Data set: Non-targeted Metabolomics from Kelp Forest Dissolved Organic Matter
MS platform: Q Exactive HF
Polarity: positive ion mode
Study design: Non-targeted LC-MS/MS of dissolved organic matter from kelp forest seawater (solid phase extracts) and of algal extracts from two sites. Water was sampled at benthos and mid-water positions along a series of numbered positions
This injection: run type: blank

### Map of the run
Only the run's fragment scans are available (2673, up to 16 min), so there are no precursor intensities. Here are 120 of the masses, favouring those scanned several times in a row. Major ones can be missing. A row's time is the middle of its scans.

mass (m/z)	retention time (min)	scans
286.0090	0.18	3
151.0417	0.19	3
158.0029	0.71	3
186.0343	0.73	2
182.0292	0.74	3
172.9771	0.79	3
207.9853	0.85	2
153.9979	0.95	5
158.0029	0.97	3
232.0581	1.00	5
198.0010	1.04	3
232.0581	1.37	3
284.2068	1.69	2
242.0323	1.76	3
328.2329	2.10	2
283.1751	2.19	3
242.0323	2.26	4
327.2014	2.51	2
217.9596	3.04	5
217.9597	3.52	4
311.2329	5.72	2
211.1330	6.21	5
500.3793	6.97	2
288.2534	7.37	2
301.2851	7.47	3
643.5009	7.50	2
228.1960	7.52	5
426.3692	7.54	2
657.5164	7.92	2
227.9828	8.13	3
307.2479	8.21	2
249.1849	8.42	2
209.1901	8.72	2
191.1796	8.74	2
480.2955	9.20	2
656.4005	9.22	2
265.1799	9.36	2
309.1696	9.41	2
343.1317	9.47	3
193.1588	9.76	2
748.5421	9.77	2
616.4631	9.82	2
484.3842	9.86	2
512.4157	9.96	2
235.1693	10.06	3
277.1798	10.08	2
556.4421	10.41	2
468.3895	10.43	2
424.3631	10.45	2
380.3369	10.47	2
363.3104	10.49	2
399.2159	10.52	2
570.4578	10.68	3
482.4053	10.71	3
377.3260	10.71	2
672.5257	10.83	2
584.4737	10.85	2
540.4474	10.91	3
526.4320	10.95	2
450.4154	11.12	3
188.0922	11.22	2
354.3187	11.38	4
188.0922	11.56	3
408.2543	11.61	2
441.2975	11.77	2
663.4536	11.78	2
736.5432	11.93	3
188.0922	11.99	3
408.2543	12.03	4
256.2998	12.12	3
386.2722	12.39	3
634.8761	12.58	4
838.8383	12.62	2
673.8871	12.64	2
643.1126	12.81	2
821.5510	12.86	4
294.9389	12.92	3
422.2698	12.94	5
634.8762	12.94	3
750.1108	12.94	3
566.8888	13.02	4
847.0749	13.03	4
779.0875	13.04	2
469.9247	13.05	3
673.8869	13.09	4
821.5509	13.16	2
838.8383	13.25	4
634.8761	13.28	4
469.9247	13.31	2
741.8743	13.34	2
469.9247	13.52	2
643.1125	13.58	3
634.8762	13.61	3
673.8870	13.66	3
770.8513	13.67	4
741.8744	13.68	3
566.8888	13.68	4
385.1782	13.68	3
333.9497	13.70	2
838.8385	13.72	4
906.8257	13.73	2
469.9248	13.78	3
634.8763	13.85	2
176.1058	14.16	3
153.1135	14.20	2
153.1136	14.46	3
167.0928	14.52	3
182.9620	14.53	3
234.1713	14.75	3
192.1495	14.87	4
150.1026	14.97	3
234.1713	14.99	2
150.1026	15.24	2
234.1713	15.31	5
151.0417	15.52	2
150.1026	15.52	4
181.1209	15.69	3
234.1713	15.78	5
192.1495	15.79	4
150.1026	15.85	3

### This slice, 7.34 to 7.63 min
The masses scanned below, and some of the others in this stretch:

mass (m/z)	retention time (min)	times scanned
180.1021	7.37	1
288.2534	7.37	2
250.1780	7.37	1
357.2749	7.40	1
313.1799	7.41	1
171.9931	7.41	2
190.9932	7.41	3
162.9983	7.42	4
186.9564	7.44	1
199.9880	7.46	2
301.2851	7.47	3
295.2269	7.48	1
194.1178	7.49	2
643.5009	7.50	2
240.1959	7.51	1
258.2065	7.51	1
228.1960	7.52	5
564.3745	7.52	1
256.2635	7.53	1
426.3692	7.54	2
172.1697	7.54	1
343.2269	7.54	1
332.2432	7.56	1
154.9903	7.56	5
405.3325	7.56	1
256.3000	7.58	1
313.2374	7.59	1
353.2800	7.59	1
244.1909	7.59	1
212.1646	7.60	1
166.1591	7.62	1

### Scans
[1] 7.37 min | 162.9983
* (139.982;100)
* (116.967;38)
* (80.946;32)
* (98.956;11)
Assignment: Likely inorganic or metal-containing ion. Estimated probability 0.80.

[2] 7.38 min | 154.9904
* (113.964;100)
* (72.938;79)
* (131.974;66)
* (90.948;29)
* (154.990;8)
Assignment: Likely inorganic or metal-containing ion. Estimated probability 0.80.

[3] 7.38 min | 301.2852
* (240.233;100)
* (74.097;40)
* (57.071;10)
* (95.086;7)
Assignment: Best ion formula, uncertain: C17H37N2O2+. Estimated probability 0.54.
Ranked candidates for C17H36N2O2 [M+H]+: lauramidopropyl dimethylamine oxide, CCCCCCCCCCCC(=O)NCCC[N+](C)(C)[O-], p=43%; other, p=57%
Peak formulas, by exact mass: 240.233 = C15H30NO+ loss of C2H7NO; 95.086 = C7H11+; 74.097 = C4H12N+; 57.071 = C4H9+

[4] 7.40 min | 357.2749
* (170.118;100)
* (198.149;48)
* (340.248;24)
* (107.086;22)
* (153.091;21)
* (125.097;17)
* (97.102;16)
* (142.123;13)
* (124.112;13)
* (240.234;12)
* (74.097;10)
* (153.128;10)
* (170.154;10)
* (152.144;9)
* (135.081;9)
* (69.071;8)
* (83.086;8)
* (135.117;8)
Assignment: Ion formula C19H37N2O4+; adduct and structure open. Estimated probability 0.94.
Peak formulas, by exact mass: 340.248 = C19H34NO4+ loss of NH3; 198.149 = C11H20NO2+; 170.154 = C10H20NO+; 170.118 = C9H16NO2+; 153.128 = C10H17O+; 153.091 = C9H13O2+; 152.144 = C10H18N+; 142.123 = C8H16NO+; 135.117 = C10H15+; 135.081 = C9H11O+; 125.097 = C8H13O+; 124.112 = C8H14N+; 107.086 = C8H11+; 97.102 = C7H13+; 83.086 = C6H11+; 74.097 = C4H12N+; 69.071 = C5H9+

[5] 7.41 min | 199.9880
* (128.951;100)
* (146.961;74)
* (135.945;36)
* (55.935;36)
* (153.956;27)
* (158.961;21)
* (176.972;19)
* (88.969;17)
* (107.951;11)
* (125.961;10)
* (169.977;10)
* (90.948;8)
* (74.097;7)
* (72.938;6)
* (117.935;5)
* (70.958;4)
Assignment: Likely inorganic or metal-containing ion. Estimated probability 0.80.

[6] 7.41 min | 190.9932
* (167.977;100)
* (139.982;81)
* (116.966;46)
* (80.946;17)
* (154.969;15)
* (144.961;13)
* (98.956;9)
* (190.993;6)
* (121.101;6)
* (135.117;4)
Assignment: Likely inorganic or metal-containing ion. Estimated probability 0.80.

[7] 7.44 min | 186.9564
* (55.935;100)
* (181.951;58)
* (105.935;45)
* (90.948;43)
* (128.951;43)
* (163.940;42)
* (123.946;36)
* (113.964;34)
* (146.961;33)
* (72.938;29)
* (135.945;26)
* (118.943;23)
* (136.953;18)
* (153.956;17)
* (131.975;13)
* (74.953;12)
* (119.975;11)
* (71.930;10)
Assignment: Likely inorganic or metal-containing ion. Estimated probability 0.80.

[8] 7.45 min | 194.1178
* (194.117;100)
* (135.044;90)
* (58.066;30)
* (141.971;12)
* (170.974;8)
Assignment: [M]+ of C11H16NO2; best candidate, uncertain: (4-carboxyphenyl)methyl-trimethylazanium, C[N+](C)(C)Cc1ccc(C(=O)O)cc1. Estimated probability 0.57.
Ranked candidates for C11H16NO2 [M]+: (4-carboxyphenyl)methyl-trimethylazanium, C[N+](C)(C)Cc1ccc(C(=O)O)cc1, p=57%; (3-carboxyphenyl)methyl-trimethylazanium, C[N+](C)(C)Cc1cccc(C(=O)O)c1, p=6%; other, p=37%
Peak formulas, by exact mass: 194.117 = C11H16NO2+ (precursor); 135.044 = C8H7O2+ loss of C3H9N; 58.066 = C3H8N+

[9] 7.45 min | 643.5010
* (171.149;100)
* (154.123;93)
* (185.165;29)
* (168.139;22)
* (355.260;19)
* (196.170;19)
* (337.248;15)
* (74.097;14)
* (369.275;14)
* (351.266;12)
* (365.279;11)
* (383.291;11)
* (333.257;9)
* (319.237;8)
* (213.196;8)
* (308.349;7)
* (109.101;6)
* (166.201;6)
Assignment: By mass alone: 171.149 C9H19N2O+, 168.139 C10H18NO+, 154.123 C9H16NO+, 109.101 C8H13+, 74.097 C4H12N+. Formula: undetermined. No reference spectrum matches.

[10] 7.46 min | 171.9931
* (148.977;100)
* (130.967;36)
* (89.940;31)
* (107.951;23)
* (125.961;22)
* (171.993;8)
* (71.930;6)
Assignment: Likely inorganic or metal-containing ion. Estimated probability 0.80.

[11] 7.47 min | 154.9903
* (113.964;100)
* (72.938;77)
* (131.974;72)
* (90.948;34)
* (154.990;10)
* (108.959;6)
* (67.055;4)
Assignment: Likely inorganic or metal-containing ion. Estimated probability 0.80.

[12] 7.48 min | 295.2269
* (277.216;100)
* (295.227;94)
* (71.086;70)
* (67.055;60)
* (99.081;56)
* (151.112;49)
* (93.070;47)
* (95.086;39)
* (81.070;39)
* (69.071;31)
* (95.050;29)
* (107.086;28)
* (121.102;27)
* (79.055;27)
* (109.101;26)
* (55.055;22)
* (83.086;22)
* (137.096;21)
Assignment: Ion formula C18H31O3+; adduct and structure open. Estimated probability 1.00.
Peak formulas, by exact mass: 295.227 = C18H31O3+ (precursor); 277.216 = C18H29O2+ loss of H2O; 151.112 = C10H15O+; 137.096 = C9H13O+; 121.102 = C9H13+; 109.101 = C8H13+; 107.086 = C8H11+; 99.081 = C6H11O+; 95.086 = C7H11+; 95.050 = C6H7O+; 93.070 = C7H9+; 83.086 = C6H11+; 81.070 = C6H9+; 79.055 = C6H7+; 71.086 = C5H11+; 69.071 = C5H9+; 67.055 = C5H7+; 55.055 = C4H7+

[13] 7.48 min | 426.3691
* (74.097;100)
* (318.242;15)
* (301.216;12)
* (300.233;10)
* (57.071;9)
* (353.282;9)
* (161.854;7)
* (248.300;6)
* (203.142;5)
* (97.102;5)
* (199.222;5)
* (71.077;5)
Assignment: By mass alone: 74.097 C4H12N+, 57.071 C4H9+. Formula candidates: C24H48N3O3+, score 0.24. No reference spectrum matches.

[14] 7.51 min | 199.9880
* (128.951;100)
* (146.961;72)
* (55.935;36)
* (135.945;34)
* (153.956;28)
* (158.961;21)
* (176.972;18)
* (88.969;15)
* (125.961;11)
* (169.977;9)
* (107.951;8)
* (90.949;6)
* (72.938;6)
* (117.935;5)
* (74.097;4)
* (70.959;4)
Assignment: Likely inorganic or metal-containing ion. Estimated probability 0.80.

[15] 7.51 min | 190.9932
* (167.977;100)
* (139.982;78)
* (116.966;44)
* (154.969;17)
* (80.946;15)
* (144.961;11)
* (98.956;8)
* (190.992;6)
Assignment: Likely inorganic or metal-containing ion. Estimated probability 0.80.

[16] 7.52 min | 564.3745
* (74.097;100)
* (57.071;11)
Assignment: By mass alone: 74.097 C4H12N+, 57.071 C4H9+. Formula candidates: C28H54NO10+, score 0.75. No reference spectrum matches.

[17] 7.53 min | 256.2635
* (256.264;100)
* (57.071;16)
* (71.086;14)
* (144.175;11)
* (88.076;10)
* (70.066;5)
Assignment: Likely formula C16H33NO ([M+H]+, ion C16H34NO+). Estimated probability 0.91.
Ranked candidates: 4-Dodecylmorpholine, CCCCCCCCCCCCN1CCOCC1 as [M+H]+, p=30%; Lauryldiethanolamine, CCCCCCCCCCCCN(CCO)CCO as [M+H-H2O]+, p=10%; other, p=60%
Peak formulas, by exact mass: 256.264 = C16H34NO+ (precursor); 144.175 = C9H22N+; 88.076 = C4H10NO+; 71.086 = C5H11+; 70.066 = C4H8N+; 57.071 = C4H9+

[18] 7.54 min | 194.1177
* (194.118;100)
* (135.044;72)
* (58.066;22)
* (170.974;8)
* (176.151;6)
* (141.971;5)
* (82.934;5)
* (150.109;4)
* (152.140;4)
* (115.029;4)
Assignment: Best ion formula, uncertain: C11H16NO2+. Another ion of the same compound would help confirm this. Estimated probability 0.77.
Peak formulas, by exact mass: 194.118 = C11H16NO2+ (precursor); 135.044 = C8H7O2+ loss of C3H9N

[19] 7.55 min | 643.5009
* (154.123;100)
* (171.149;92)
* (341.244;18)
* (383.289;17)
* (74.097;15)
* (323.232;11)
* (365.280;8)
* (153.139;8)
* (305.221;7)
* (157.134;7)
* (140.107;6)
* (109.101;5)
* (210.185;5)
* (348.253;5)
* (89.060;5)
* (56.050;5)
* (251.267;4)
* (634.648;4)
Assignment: By mass alone: 171.149 C9H19N2O+, 157.134 C8H17N2O+, 154.123 C9H16NO+, 153.139 C9H17N2+, 140.107 C8H14NO+, 109.101 C8H13+, 74.097 C4H12N+. Formula: undetermined. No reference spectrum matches.

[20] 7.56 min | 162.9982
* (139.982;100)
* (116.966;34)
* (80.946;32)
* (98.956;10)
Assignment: Likely inorganic or metal-containing ion. Estimated probability 0.80.

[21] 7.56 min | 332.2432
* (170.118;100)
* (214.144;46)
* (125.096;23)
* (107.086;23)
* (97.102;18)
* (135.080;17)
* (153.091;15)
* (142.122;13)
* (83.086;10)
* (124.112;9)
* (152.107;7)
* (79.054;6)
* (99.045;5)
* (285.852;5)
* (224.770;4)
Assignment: Likely formula C17H33NO5 ([M+H]+, ion C17H34NO5+). Estimated probability 0.95.
Ranked candidates for C17H33NO5 [M+H]+: CCCCOCCOCCOC(=O)CCCCCCCC(N)=O (in silico), p=21%; other, p=79%
Peak formulas, by exact mass: 214.144 = C11H20NO3+; 170.118 = C9H16NO2+; 153.091 = C9H13O2+; 152.107 = C9H14NO+; 142.122 = C8H16NO+; 135.080 = C9H11O+; 125.096 = C8H13O+; 124.112 = C8H14N+; 107.086 = C8H11+; 99.045 = C5H7O2+; 97.102 = C7H13+; 83.086 = C6H11+; 79.054 = C6H7+

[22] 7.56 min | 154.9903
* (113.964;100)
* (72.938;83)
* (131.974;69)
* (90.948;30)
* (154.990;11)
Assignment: Likely inorganic or metal-containing ion. Estimated probability 0.80.

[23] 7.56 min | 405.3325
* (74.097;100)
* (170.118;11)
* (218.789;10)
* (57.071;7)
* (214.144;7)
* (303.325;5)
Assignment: By mass alone: 170.118 C9H16NO2+, 74.097 C4H12N+. Formula candidates: C21H45N2O5+, score 0.48. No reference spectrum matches.

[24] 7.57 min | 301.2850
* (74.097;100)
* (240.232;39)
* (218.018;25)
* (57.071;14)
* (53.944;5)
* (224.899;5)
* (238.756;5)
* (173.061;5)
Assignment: Best ion formula, uncertain: C17H37N2O2+. Estimated probability 0.66.
Peak formulas, by exact mass: 240.232 = C15H30NO+ loss of C2H7NO; 74.097 = C4H12N+; 57.071 = C4H9+

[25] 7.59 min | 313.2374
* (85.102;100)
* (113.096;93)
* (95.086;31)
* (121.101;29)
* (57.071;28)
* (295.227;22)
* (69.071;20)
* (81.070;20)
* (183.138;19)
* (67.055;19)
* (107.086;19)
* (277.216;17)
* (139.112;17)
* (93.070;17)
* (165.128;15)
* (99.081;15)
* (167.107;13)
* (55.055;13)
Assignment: Ion formula C18H33O4+; adduct and structure open. Estimated probability 0.99.
Ranked candidates for C18H32O4 [M+H]+: 10,12-dioxooctadecanoic acid, CCCCCCC(=O)CC(=O)CCCCCCCCC(=O)O, p=13%; other, p=87%
Peak formulas, by exact mass: 295.227 = C18H31O3+ loss of H2O; 183.138 = C11H19O2+; 167.107 = C10H15O2+; 165.128 = C11H17O+; 139.112 = C9H15O+; 121.101 = C9H13+; 113.096 = C7H13O+; 107.086 = C8H11+; 99.081 = C6H11O+; 95.086 = C7H11+; 93.070 = C7H9+; 85.102 = C6H13+; 81.070 = C6H9+; 69.071 = C5H9+; 67.055 = C5H7+; 57.071 = C4H9+; 55.055 = C4H7+

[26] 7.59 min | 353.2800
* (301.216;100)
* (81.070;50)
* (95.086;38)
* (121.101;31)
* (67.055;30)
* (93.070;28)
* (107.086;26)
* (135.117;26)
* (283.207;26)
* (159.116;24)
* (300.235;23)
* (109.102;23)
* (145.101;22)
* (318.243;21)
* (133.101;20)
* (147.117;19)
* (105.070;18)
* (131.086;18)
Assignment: Precursor loses H2O + NH3 to 318.243. By mass alone: 147.117 C11H15+, 135.117 C10H15+, 133.101 C10H13+, 131.086 C10H11+, 121.101 C9H13+, 109.102 C8H13+, 107.086 C8H11+, 105.070 C8H9+, 95.086 C7H11+, 93.070 C7H9+, 81.070 C6H9+, 67.055 C5H7+. Formula: undetermined. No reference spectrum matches.

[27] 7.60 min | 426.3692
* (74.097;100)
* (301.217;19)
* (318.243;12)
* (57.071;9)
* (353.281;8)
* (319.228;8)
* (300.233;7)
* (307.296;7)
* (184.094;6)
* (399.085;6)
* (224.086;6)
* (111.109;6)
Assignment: By mass alone: 74.097 C4H12N+. Formula candidates: C24H48N3O3+, score 0.18. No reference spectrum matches.

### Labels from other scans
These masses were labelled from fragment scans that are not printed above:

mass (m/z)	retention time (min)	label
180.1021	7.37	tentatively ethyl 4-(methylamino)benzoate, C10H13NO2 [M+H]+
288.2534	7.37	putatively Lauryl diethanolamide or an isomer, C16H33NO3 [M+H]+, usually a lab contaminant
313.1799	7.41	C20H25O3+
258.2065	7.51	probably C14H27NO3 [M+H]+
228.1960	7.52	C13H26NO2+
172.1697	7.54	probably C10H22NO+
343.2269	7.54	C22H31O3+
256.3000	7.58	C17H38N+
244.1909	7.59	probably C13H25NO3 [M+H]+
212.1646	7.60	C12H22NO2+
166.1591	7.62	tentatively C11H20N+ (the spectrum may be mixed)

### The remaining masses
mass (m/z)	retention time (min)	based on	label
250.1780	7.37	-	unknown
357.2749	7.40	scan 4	C19H37N2O4+
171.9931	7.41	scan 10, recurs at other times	probably an inorganic or metal-containing ion (perhaps background, or a peak's tail)
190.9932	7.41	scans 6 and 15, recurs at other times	probably an inorganic or metal-containing ion (perhaps background, or a peak's tail)
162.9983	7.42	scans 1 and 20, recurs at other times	probably an inorganic or metal-containing ion (perhaps background, or a peak's tail)
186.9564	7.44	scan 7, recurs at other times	probably an inorganic or metal-containing ion (perhaps background, or a peak's tail)
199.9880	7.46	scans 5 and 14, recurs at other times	probably an inorganic or metal-containing ion (perhaps background, or a peak's tail)
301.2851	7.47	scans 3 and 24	tentatively C17H37N2O2+
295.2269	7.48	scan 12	C18H31O3+
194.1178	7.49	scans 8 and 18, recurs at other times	tentatively (4-carboxyphenyl)methyl-trimethylazanium, C11H16NO2 [M]+, usually a lab contaminant (perhaps background, or a peak's tail)
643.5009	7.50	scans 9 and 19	unknown
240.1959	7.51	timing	probably [M+H-H2O]+ of the molecule that gives 258.2065 (C14H27NO3)
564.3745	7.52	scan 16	unknown
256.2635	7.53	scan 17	probably C16H33NO [M+H]+
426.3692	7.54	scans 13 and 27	unknown
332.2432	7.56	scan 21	probably C17H33NO5 [M+H]+
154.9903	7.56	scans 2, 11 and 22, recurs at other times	probably an inorganic or metal-containing ion (perhaps background, or a peak's tail)
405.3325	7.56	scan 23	unknown
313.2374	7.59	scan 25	C18H33O4+
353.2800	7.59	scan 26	unknown

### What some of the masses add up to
- At 7.51 min, 2 masses probably come from one molecule, C14H27NO3: 258.2065 [M+H]+ and 240.1959 [M+H-H2O]+.